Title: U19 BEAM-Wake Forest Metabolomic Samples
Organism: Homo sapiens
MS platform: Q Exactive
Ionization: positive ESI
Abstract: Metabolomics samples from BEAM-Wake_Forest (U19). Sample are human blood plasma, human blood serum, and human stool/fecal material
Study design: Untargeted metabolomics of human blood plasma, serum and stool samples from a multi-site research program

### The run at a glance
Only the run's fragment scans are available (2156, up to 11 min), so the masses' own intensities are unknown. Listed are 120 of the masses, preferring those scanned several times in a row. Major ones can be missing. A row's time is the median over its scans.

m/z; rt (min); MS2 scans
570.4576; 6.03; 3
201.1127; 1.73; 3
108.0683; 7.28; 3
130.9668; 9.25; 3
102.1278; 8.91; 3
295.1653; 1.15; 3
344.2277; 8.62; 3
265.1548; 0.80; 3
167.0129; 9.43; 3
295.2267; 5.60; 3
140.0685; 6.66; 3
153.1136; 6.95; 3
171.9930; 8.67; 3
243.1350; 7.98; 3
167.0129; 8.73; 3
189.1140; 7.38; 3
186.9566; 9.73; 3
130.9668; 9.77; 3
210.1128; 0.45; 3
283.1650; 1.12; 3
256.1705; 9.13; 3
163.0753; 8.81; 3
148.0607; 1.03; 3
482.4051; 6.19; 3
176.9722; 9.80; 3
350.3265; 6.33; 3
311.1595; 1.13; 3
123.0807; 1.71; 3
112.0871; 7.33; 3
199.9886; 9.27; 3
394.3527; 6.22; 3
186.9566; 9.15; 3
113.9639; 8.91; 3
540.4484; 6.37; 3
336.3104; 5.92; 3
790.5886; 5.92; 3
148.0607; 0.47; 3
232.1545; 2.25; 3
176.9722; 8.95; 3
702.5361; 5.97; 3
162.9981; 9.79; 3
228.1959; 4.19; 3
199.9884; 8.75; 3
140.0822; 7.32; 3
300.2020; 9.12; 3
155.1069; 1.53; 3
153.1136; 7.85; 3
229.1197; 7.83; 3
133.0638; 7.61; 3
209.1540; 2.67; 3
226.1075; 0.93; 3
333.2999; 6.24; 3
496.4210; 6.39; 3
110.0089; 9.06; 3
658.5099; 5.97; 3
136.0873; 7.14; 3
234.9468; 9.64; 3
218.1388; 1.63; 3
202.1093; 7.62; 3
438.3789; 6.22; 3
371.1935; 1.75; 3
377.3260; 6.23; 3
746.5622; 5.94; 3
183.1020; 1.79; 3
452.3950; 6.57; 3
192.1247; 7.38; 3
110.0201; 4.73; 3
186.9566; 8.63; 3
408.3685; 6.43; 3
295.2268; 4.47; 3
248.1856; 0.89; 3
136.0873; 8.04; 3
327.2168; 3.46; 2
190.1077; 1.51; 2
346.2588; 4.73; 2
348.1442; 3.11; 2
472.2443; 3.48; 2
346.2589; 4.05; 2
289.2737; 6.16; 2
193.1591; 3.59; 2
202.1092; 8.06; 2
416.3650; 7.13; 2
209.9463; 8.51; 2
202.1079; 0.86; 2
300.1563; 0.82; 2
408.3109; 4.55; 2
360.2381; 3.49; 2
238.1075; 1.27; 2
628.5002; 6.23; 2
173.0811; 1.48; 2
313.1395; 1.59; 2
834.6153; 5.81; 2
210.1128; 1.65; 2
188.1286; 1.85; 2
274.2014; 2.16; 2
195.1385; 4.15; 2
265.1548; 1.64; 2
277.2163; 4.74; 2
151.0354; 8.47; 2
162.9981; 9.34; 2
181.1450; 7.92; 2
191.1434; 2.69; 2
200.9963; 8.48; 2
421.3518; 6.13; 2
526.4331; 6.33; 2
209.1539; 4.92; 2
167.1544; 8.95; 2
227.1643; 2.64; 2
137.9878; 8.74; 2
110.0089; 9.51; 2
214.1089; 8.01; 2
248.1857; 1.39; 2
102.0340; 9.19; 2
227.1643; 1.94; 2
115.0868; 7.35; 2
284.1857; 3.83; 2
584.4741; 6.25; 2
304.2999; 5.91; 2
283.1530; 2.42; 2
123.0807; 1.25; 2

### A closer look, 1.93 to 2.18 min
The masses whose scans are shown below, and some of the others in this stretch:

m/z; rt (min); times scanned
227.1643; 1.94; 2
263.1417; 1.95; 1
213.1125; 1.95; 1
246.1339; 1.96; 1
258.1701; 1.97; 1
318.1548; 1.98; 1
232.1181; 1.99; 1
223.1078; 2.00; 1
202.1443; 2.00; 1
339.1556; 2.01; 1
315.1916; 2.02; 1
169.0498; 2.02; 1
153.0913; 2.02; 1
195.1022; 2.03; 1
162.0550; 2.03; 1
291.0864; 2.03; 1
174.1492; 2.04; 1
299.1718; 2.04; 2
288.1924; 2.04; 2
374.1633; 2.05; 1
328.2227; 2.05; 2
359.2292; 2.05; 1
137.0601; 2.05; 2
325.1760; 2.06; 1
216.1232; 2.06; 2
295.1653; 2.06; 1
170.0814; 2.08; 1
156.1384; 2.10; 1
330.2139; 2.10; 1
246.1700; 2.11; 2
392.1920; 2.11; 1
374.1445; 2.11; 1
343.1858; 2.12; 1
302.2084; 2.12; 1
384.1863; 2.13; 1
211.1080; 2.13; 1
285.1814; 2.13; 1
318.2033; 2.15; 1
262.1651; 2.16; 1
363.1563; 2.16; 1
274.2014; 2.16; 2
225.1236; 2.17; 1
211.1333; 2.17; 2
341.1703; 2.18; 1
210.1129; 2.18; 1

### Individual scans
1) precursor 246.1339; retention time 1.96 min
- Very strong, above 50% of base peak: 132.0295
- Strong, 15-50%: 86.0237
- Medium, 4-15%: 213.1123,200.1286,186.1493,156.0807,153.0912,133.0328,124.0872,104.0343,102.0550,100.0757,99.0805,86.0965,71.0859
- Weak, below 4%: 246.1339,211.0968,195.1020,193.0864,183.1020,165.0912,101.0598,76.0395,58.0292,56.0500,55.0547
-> Ion C11H20NO5+, likely [M+H]+ of C11H19NO5; structure open. Estimated probability 0.97. Class: Carboxylic acids and derivatives.
Fragment ions:
- 71.0859 = C5H11+
- 86.0237 = C3H4NO2+
- 86.0965 = C5H12N+
- 99.0805 = C6H11O+
- 100.0757 = C5H10NO+
- 102.0550 = C4H8NO2+
- 104.0343 = C3H6NO3+
- 132.0295 = C4H6NO4+
- 153.0912 = C9H13O2+
- 156.0807 = C11H10N+
- 200.1286 = C10H18NO3+
- 246.1339 = C11H20NO5+ (precursor)
Structure candidates for C11H19NO5 [M+H]+, most likely first:
- 0.21 CCCCCC(=O)CC(NCC(=O)O)C(=O)O (in silico)
- 0.79 not listed

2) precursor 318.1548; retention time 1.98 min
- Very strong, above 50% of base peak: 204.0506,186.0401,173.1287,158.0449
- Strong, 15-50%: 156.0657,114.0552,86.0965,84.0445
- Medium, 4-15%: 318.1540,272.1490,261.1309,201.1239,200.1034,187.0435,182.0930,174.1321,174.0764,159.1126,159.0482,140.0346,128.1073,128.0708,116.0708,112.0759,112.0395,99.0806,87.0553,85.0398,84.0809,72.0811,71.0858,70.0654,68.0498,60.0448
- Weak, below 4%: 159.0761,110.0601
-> Ion C14H24NO7+, likely [M+H]+ of C14H23NO7; structure open. Estimated probability 0.95. Class: Carboxylic acids and derivatives.
Fragment ions:
- 60.0448 = C2H6NO+
- 68.0498 = C4H6N+
- 70.0654 = C4H8N+
- 71.0858 = C5H11+
- 72.0811 = C4H10N+
- 84.0445 = C4H6NO+
- 84.0809 = C5H10N+
- 86.0965 = C5H12N+
- 99.0806 = C6H11O+
- 112.0395 = C5H6NO2+
- 112.0759 = C6H10NO+
- 114.0552 = C5H8NO2+
- 116.0708 = C5H10NO2+
- 128.0708 = C6H10NO2+
- 128.1073 = C7H14NO+
- 140.0346 = C6H6NO3+
- 156.0657 = C7H10NO3+
- 158.0449 = C6H8NO4+
- 174.0764 = C7H12NO4+
- 186.0401 = C7H8NO5+
- 204.0506 = C7H10NO6+
- 272.1490 = C13H22NO5+
- 318.1540 = C14H24NO7+ (precursor)

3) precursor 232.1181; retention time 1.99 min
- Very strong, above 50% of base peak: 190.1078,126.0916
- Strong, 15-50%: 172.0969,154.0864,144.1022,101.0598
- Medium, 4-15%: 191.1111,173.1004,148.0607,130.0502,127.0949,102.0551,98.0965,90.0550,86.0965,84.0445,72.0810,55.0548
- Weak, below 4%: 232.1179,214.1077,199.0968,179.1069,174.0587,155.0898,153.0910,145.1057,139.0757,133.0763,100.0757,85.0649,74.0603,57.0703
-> Ion C10H18NO5+, likely [M+H]+ of C10H17NO5; structure open. Estimated probability 0.96. Class: Carboxylic acids and derivatives.
Fragment ions:
- 55.0548 = C4H7+
- 72.0810 = C4H10N+
- 84.0445 = C4H6NO+
- 86.0965 = C5H12N+
- 90.0550 = C3H8NO2+
- 98.0965 = C6H12N+
- 101.0598 = C5H9O2+
- 102.0551 = C4H8NO2+
- 126.0916 = C7H12NO+
- 130.0502 = C5H8NO3+
- 144.1022 = C7H14NO2+
- 148.0607 = C5H10NO4+
- 154.0864 = C8H12NO2+
- 172.0969 = C8H14NO3+
- 190.1078 = C8H16NO4+
- 232.1179 = C10H18NO5+ (precursor)

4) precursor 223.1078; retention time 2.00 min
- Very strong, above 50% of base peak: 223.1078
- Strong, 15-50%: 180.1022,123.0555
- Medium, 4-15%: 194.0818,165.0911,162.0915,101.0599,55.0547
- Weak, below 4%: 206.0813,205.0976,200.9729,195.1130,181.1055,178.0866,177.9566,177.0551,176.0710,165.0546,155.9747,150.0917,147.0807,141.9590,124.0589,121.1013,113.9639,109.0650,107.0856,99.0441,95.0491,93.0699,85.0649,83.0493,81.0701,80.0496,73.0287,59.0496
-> The ion is C11H15N2O3+. Estimated probability 0.95.
Fragment ions:
- 55.0547 = C4H7+
- 59.0496 = C3H7O+
- 73.0287 = C3H5O2+
- 80.0496 = C5H6N+
- 81.0701 = C6H9+
- 83.0493 = C5H7O+
- 85.0649 = C5H9O+
- 93.0699 = C7H9+
- 95.0491 = C6H7O+
- 99.0441 = C5H7O2+
- 101.0599 = C5H9O2+
- 107.0856 = C8H11+
- 109.0650 = C7H9O+
- 121.1013 = C9H13+
- 123.0555 = C6H7N2O+
- 147.0807 = C10H11O+
- 150.0917 = C9H12NO+
- 162.0915 = C10H12NO+
- 165.0546 = C9H9O3+
- 165.0911 = C10H13O2+
- 176.0710 = C10H10NO2+
- 177.0551 = C10H9O3+
- 178.0866 = C10H12NO2+
- 180.1022 = C10H14NO2+
- 194.0818 = C10H12NO3+
- 195.1130 = C10H15N2O2+
- 205.0976 = C11H13N2O2+
- 206.0813 = C11H12NO3+
- 223.1078 = C11H15N2O3+ (precursor)

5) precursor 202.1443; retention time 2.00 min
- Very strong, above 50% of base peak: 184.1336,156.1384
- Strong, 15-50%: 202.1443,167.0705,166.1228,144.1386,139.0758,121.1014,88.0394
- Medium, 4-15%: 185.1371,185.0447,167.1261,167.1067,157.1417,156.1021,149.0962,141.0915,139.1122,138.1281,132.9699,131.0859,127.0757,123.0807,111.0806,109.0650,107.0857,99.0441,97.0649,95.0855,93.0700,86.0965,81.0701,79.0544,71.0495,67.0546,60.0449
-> Ion C10H20NO3+, likely [M+H]+ of C10H19NO3; structure open. Estimated probability 0.83.
Fragment ions:
- 60.0449 = C2H6NO+
- 67.0546 = C5H7+
- 71.0495 = C4H7O+
- 79.0544 = C6H7+
- 81.0701 = C6H9+
- 86.0965 = C5H12N+
- 88.0394 = C3H6NO2+
- 93.0700 = C7H9+
- 95.0855 = C7H11+
- 97.0649 = C6H9O+
- 99.0441 = C5H7O2+
- 107.0857 = C8H11+
- 109.0650 = C7H9O+
- 111.0806 = C7H11O+
- 121.1014 = C9H13+
- 123.0807 = C8H11O+
- 127.0757 = C7H11O2+
- 131.0859 = C10H11+
- 138.1281 = C9H16N+
- 139.0758 = C8H11O2+
- 139.1122 = C9H15O+
- 141.0915 = C8H13O2+
- 144.1386 = C8H18NO+
- 149.0962 = C10H13O+
- 156.1021 = C8H14NO2+
- 156.1384 = C9H18NO+
- 166.1228 = C10H16NO+
- 167.1067 = C10H15O2+
- 184.1336 = C10H18NO2+
- 202.1443 = C10H20NO3+ (precursor)

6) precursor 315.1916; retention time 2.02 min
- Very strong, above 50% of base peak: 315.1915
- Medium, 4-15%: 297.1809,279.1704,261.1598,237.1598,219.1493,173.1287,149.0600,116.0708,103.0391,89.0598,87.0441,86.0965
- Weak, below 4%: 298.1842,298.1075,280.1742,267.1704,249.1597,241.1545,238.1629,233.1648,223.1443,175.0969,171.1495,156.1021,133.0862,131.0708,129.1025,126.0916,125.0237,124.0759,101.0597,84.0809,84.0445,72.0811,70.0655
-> Tentative composition C15H27N2O5+. Estimated probability 0.84.
Fragment ions:
- 70.0655 = C4H8N+
- 72.0811 = C4H10N+
- 84.0445 = C4H6NO+
- 84.0809 = C5H10N+
- 86.0965 = C5H12N+
- 87.0441 = C4H7O2+
- 89.0598 = C4H9O2+
- 101.0597 = C5H9O2+
- 103.0391 = C4H7O3+
- 116.0708 = C5H10NO2+
- 124.0759 = C7H10NO+
- 125.0237 = C6H5O3+
- 126.0916 = C7H12NO+
- 129.1025 = C6H13N2O+
- 131.0708 = C6H11O3+
- 133.0862 = C6H13O3+
- 149.0600 = C9H9O2+
- 156.1021 = C8H14NO2+
- 171.1495 = C9H19N2O+
- 173.1287 = C8H17N2O2+
- 175.0969 = C8H15O4+
- 219.1493 = C13H19N2O+
- 223.1443 = C12H19N2O2+
- 233.1648 = C14H21N2O+
- 237.1598 = C13H21N2O2+
- 241.1545 = C12H21N2O3+
- 249.1597 = C14H21N2O2+
- 261.1598 = C15H21N2O2+
- 267.1704 = C14H23N2O3+
- 279.1704 = C15H23N2O3+
- 297.1809 = C15H25N2O4+
- 315.1915 = C15H27N2O5+ (precursor)

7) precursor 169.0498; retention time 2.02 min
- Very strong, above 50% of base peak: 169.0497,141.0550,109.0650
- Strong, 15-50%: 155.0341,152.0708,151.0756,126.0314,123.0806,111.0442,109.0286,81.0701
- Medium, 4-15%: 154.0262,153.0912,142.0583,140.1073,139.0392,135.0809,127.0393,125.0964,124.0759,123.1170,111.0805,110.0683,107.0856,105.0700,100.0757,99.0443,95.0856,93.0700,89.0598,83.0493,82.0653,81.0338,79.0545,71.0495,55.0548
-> Ion C8H9O4+, likely [M+H]+ of C8H8O4; structure open. Estimated probability 0.93.
Fragment ions:
- 55.0548 = C4H7+
- 71.0495 = C4H7O+
- 79.0545 = C6H7+
- 81.0338 = C5H5O+
- 81.0701 = C6H9+
- 83.0493 = C5H7O+
- 99.0443 = C5H7O2+
- 109.0286 = C6H5O2+
- 111.0442 = C6H7O2+
- 126.0314 = C6H6O3+•
- 127.0393 = C6H7O3+
- 139.0392 = C7H7O3+
- 141.0550 = C7H9O3+
- 155.0341 = C7H7O4+
- 169.0497 = C8H9O4+ (precursor)
Structure candidates for C8H8O4 [M+H]+, most likely first:
- 0.18 2,6-Dimethoxyquinone, COC1=CC(=O)C=C(OC)C1=O
- 0.14 2,5-Dimethoxy-1,4-benzoquinone, COC1=CC(=O)C(OC)=CC1=O
- 0.05 4,5-dimethoxycyclohexa-3,5-diene-1,2-dione, COC1=CC(=O)C(=O)C=C1OC
- 0.04 3,5-dimethoxycyclohexa-3,5-diene-1,2-dione, COC1=CC(=O)C(=O)C(OC)=C1
- 0.59 not listed

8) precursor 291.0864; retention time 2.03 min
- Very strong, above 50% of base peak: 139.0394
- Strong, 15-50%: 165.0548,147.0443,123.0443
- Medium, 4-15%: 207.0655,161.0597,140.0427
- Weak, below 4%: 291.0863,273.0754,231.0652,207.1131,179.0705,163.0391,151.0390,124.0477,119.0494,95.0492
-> Putatively epicatechin (C15H14O6, [M+H]+): Oc1cc(O)c2c(c1)OC(c1ccc(O)c(O)c1)C(O)C2 Alternative with the same formula: 3`,4,4`,5,7-Pentahydroxyflavan (Oc1cc(O)c2c(c1)OC(c1ccc(O)c(O)c1)CC2O). (Flavonoids).
Fragment ions:
- 95.0492 = C6H7O+
- 119.0494 = C8H7O+
- 123.0443 = C7H7O2+
- 139.0394 = C7H7O3+
- 147.0443 = C9H7O2+
- 151.0390 = C8H7O3+
- 161.0597 = C10H9O2+
- 163.0391 = C9H7O3+
- 165.0548 = C9H9O3+
- 179.0705 = C10H11O3+
- 207.0655 = C11H11O4+
- 291.0863 = C15H15O6+ (precursor)

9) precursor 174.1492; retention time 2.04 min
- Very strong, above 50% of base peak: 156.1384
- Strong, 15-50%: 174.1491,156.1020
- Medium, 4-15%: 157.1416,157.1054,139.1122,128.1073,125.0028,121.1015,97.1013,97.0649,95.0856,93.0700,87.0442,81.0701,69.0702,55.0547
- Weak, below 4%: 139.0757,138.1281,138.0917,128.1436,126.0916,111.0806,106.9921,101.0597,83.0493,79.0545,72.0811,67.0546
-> The ion is C9H20NO2+. Estimated probability 1.00.
Fragment ions:
- 55.0547 = C4H7+
- 69.0702 = C5H9+
- 81.0701 = C6H9+
- 87.0442 = C4H7O2+
- 93.0700 = C7H9+
- 95.0856 = C7H11+
- 97.0649 = C6H9O+
- 97.1013 = C7H13+
- 121.1015 = C9H13+
- 128.1073 = C7H14NO+
- 139.1122 = C9H15O+
- 156.1384 = C9H18NO+
- 174.1491 = C9H20NO2+ (precursor)
Structure candidates for C9H19NO2 [M+H]+, most likely first:
- 0.20 9-aminononanoic acid, NCCCCCCCCC(=O)O
- 0.80 not listed

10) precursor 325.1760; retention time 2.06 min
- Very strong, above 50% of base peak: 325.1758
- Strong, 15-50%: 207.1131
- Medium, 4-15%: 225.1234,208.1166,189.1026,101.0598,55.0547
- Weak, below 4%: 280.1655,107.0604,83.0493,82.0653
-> Tentative composition C16H25N2O5+. This ion alone may not settle the call. Estimated probability 0.59.
Fragment ions:
- 55.0547 = C4H7+
- 83.0493 = C5H7O+
- 101.0598 = C5H9O2+
- 107.0604 = C6H7N2+
- 189.1026 = C11H13N2O+
- 207.1131 = C11H15N2O2+
- 225.1234 = C11H17N2O3+
- 325.1758 = C16H25N2O5+ (precursor)

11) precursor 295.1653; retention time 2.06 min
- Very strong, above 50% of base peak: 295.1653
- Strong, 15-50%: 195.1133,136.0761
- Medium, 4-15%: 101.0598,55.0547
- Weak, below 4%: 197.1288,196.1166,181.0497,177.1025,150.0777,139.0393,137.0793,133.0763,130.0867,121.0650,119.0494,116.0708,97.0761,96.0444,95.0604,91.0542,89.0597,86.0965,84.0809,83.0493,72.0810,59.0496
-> The ion is C15H23N2O4+. Estimated probability 1.00.
Fragment ions:
- 55.0547 = C4H7+
- 83.0493 = C5H7O+
- 86.0965 = C5H12N+
- 95.0604 = C5H7N2+
- 96.0444 = C5H6NO+
- 101.0598 = C5H9O2+
- 119.0494 = C8H7O+
- 133.0763 = C8H9N2+
- 136.0761 = C8H10NO+
- 139.0393 = C7H7O3+
- 177.1025 = C10H13N2O+
- 195.1133 = C10H15N2O2+
- 197.1288 = C10H17N2O2+
- 295.1653 = C15H23N2O4+ (precursor)

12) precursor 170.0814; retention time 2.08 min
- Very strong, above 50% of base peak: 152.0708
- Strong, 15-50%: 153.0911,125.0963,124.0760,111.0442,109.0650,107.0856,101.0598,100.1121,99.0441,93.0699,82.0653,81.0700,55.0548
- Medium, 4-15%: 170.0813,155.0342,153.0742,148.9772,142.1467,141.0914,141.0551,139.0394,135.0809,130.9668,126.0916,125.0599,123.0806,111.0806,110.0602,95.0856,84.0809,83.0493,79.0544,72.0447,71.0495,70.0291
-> The ion is C8H12NO3+. Estimated probability 0.99.
Fragment ions:
- 55.0548 = C4H7+
- 70.0291 = C3H4NO+
- 71.0495 = C4H7O+
- 72.0447 = C3H6NO+
- 79.0544 = C6H7+
- 81.0700 = C6H9+
- 82.0653 = C5H8N+
- 83.0493 = C5H7O+
- 84.0809 = C5H10N+
- 93.0699 = C7H9+
- 95.0856 = C7H11+
- 99.0441 = C5H7O2+
- 101.0598 = C5H9O2+
- 109.0650 = C7H9O+
- 110.0602 = C6H8NO+
- 111.0442 = C6H7O2+
- 111.0806 = C7H11O+
- 124.0760 = C7H10NO+
- 125.0599 = C7H9O2+
- 126.0916 = C7H12NO+
- 139.0394 = C7H7O3+
- 141.0551 = C7H9O3+
- 152.0708 = C8H10NO2+
- 170.0813 = C8H12NO3+ (precursor)

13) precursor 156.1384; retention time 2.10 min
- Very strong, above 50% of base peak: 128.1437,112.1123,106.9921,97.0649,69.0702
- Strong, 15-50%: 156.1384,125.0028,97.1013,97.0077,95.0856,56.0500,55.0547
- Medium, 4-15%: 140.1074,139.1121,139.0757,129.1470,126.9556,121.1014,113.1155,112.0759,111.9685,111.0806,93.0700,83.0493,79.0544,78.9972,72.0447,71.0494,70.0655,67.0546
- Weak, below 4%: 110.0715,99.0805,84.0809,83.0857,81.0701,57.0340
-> The ion is C9H18NO+. Estimated probability 0.99.
Fragment ions:
- 55.0547 = C4H7+
- 56.0500 = C3H6N+
- 67.0546 = C5H7+
- 69.0702 = C5H9+
- 70.0655 = C4H8N+
- 71.0494 = C4H7O+
- 72.0447 = C3H6NO+
- 79.0544 = C6H7+
- 83.0493 = C5H7O+
- 93.0700 = C7H9+
- 95.0856 = C7H11+
- 97.0649 = C6H9O+
- 97.1013 = C7H13+
- 111.0806 = C7H11O+
- 112.0759 = C6H10NO+
- 112.1123 = C7H14N+
- 121.1014 = C9H13+
- 128.1437 = C8H18N+
- 139.1121 = C9H15O+
- 140.1074 = C8H14NO+
- 156.1384 = C9H18NO+ (precursor)

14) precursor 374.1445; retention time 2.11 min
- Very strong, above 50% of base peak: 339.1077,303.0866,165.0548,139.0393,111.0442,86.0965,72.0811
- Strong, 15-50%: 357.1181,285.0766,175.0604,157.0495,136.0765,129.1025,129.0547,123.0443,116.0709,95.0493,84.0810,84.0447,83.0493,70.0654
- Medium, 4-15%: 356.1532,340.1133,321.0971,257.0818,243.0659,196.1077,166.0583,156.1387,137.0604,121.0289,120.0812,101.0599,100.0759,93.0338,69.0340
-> The ion is C16H24NO9+. Estimated probability 1.00. Class: Organooxygen compounds.
Fragment ions:
- 69.0340 = C4H5O+
- 83.0493 = C5H7O+
- 93.0338 = C6H5O+
- 95.0493 = C6H7O+
- 101.0599 = C5H9O2+
- 111.0442 = C6H7O2+
- 121.0289 = C7H5O2+
- 123.0443 = C7H7O2+
- 129.0547 = C6H9O3+
- 137.0604 = C8H9O2+
- 139.0393 = C7H7O3+
- 156.1387 = C9H18NO+
- 157.0495 = C7H9O4+
- 165.0548 = C9H9O3+
- 175.0604 = C7H11O5+
- 243.0659 = C14H11O4+
- 257.0818 = C15H13O4+
- 285.0766 = C16H13O5+
- 303.0866 = C16H15O6+
- 321.0971 = C16H17O7+
- 339.1077 = C16H19O8+
- 357.1181 = C16H21O9+

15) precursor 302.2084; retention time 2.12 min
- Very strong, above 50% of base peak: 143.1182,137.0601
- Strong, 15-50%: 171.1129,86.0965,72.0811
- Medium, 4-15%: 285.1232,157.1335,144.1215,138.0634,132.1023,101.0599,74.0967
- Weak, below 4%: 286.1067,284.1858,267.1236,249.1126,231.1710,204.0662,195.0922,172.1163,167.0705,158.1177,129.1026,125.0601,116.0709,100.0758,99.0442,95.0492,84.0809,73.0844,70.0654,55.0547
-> Ion C14H28N3O4+, likely [M+H]+ of C14H27N3O4; structure open. Estimated probability 0.92.
Fragment ions:
- 72.0811 = C4H10N+
- 74.0967 = C4H12N+
- 86.0965 = C5H12N+
- 101.0599 = C5H9O2+
- 132.1023 = C6H14NO2+
- 137.0601 = C8H9O2+
- 143.1182 = C7H15N2O+
- 157.1335 = C8H17N2O+
- 171.1129 = C8H15N2O2+
Structure candidates for C14H27N3O4 [M+H]+, most likely first:
- 0.19 Ala-Val-Leu, CC(C)CC(NC(=O)C(NC(=O)C(C)N)C(C)C)C(=O)O
- 0.09 Ala-Val-Ile, CCC(C)C(NC(=O)C(NC(=O)C(C)N)C(C)C)C(=O)O
- 0.72 not listed

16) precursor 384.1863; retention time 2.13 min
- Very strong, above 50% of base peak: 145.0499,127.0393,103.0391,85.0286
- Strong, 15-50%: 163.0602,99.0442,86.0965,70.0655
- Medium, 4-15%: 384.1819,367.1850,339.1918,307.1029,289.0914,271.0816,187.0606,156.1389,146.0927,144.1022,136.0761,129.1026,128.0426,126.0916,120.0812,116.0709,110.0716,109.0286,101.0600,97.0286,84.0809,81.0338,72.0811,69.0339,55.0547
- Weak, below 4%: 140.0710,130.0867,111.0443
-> Ion C15H30NO10+, likely [M+NH4]+ of C15H26O10; structure open. Estimated probability 0.98. Class: Saccharolipids.
Fragment ions:
- 55.0547 = C4H7+
- 69.0339 = C4H5O+
- 81.0338 = C5H5O+
- 85.0286 = C4H5O2+
- 97.0286 = C5H5O2+
- 99.0442 = C5H7O2+
- 101.0600 = C5H9O2+
- 103.0391 = C4H7O3+
- 109.0286 = C6H5O2+
- 127.0393 = C6H7O3+
- 145.0499 = C6H9O4+
- 156.1389 = C9H18NO+
- 163.0602 = C6H11O5+
- 187.0606 = C8H11O5+
- 271.0816 = C12H15O7+
- 289.0914 = C12H17O8+
- 307.1029 = C12H19O9+
Structure candidates for C15H26O10 [M+NH4]+, most likely first:
- 0.10 CC(C)OC1OC(COC(=O)CC(C)(O)CC(=O)O)C(O)C(O)C1O
- 0.05 CC(C)OC1OC(CO)C(OC(=O)CC(C)(O)CC(=O)O)C(O)C1O
- 0.85 not listed

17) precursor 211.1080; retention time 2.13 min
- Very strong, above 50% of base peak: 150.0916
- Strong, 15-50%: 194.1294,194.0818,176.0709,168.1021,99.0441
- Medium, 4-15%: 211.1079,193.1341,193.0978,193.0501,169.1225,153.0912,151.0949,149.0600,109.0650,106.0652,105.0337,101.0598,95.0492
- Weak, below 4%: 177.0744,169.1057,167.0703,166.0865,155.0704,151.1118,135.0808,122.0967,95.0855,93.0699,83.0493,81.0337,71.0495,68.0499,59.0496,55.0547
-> Ion C10H15N2O3+, likely [M+H]+ of C10H14N2O3; structure open. Estimated probability 0.92.
Fragment ions:
- 95.0492 = C6H7O+
- 99.0441 = C5H7O2+
- 101.0598 = C5H9O2+
- 105.0337 = C7H5O+
- 106.0652 = C7H8N+
- 109.0650 = C7H9O+
- 149.0600 = C9H9O2+
- 150.0916 = C9H12NO+
- 153.0912 = C9H13O2+
- 168.1021 = C9H14NO2+
- 176.0709 = C10H10NO2+
- 193.0978 = C10H13N2O2+
- 194.0818 = C10H12NO3+
- 211.1079 = C10H15N2O3+ (precursor)

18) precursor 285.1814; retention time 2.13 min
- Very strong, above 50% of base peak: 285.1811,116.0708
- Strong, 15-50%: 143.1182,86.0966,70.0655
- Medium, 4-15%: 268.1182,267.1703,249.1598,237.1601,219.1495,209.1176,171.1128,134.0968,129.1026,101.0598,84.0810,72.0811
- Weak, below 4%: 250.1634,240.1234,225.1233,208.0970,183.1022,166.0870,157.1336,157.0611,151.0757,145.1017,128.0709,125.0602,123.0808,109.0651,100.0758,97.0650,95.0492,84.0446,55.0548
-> Tentative composition C14H25N2O4+. Estimated probability 0.82.
Fragment ions:
- 70.0655 = C4H8N+
- 72.0811 = C4H10N+
- 84.0810 = C5H10N+
- 86.0966 = C5H12N+
- 95.0492 = C6H7O+
- 97.0650 = C6H9O+
- 101.0598 = C5H9O2+
- 116.0708 = C5H10NO2+
- 129.1026 = C6H13N2O+
- 134.0968 = C9H12N+
- 143.1182 = C7H15N2O+
- 166.0870 = C9H12NO2+
- 171.1128 = C8H15N2O2+
- 183.1022 = C10H15O3+
- 209.1176 = C12H17O3+
- 219.1495 = C13H19N2O+
- 237.1601 = C13H21N2O2+
- 249.1598 = C14H21N2O2+
- 267.1703 = C14H23N2O3+
- 285.1811 = C14H25N2O4+ (precursor)

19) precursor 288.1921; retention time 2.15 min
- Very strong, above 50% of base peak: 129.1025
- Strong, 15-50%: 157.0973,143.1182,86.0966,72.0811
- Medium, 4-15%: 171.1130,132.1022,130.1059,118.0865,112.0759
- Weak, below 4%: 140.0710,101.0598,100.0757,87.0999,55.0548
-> Ion C13H26N3O4+, likely [M+H]+ of C13H25N3O4; structure open. Estimated probability 0.97. Class: Carboxylic acids and derivatives.
Fragment ions:
- 72.0811 = C4H10N+
- 86.0966 = C5H12N+
- 112.0759 = C6H10NO+
- 118.0865 = C5H12NO2+
- 129.1025 = C6H13N2O+
- 132.1022 = C6H14NO2+
- 143.1182 = C7H15N2O+
- 157.0973 = C7H13N2O2+
- 171.1130 = C8H15N2O2+
Structure candidates for C13H25N3O4 [M+H]+, most likely first:
- 0.32 Gly-Val-Leu, CC(C)CC(NC(=O)C(NC(=O)CN)C(C)C)C(=O)O
- 0.07 Gly-Val-Ile, CCC(C)C(NC(=O)C(NC(=O)CN)C(C)C)C(=O)O
- 0.61 not listed

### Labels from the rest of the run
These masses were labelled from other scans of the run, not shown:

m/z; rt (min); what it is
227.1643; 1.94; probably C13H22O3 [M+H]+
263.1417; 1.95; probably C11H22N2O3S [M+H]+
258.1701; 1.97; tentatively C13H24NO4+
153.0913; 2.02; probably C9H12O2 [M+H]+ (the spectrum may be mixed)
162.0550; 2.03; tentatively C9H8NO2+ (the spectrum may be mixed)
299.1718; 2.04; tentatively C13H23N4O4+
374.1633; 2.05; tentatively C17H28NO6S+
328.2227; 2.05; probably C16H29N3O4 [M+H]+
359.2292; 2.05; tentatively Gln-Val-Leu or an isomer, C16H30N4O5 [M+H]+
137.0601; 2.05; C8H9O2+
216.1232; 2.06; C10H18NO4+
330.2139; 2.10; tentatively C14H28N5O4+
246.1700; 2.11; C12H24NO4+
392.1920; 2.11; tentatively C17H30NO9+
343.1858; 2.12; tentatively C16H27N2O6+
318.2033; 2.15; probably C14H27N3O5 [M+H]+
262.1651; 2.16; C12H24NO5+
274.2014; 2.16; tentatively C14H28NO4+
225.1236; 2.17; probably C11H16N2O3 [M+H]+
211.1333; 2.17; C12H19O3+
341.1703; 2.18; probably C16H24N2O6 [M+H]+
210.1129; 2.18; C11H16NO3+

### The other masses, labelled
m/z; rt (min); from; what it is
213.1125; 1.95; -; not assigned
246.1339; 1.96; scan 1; probably C11H19NO5 [M+H]+
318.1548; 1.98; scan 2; probably C14H23NO7 [M+H]+
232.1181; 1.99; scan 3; probably C10H17NO5 [M+H]+
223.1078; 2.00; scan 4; C11H15N2O3+
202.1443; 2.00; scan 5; probably C10H19NO3 [M+H]+
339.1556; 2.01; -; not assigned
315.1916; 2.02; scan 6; tentatively C15H27N2O5+
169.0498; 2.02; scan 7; probably C8H8O4 [M+H]+
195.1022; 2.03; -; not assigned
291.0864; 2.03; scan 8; putatively epicatechin or an isomer, C15H14O6 [M+H]+
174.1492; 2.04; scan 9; C9H20NO2+
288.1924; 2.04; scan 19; probably C13H25N3O4 [M+H]+
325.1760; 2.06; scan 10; tentatively C16H25N2O5+
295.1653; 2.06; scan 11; C15H23N2O4+
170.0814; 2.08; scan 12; C8H12NO3+
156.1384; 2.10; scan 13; C9H18NO+
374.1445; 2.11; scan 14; C16H24NO9+
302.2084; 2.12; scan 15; probably C14H27N3O4 [M+H]+
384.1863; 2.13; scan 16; probably C15H26O10 [M+NH4]+
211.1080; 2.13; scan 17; probably C10H14N2O3 [M+H]+
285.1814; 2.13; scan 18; tentatively C14H25N2O4+
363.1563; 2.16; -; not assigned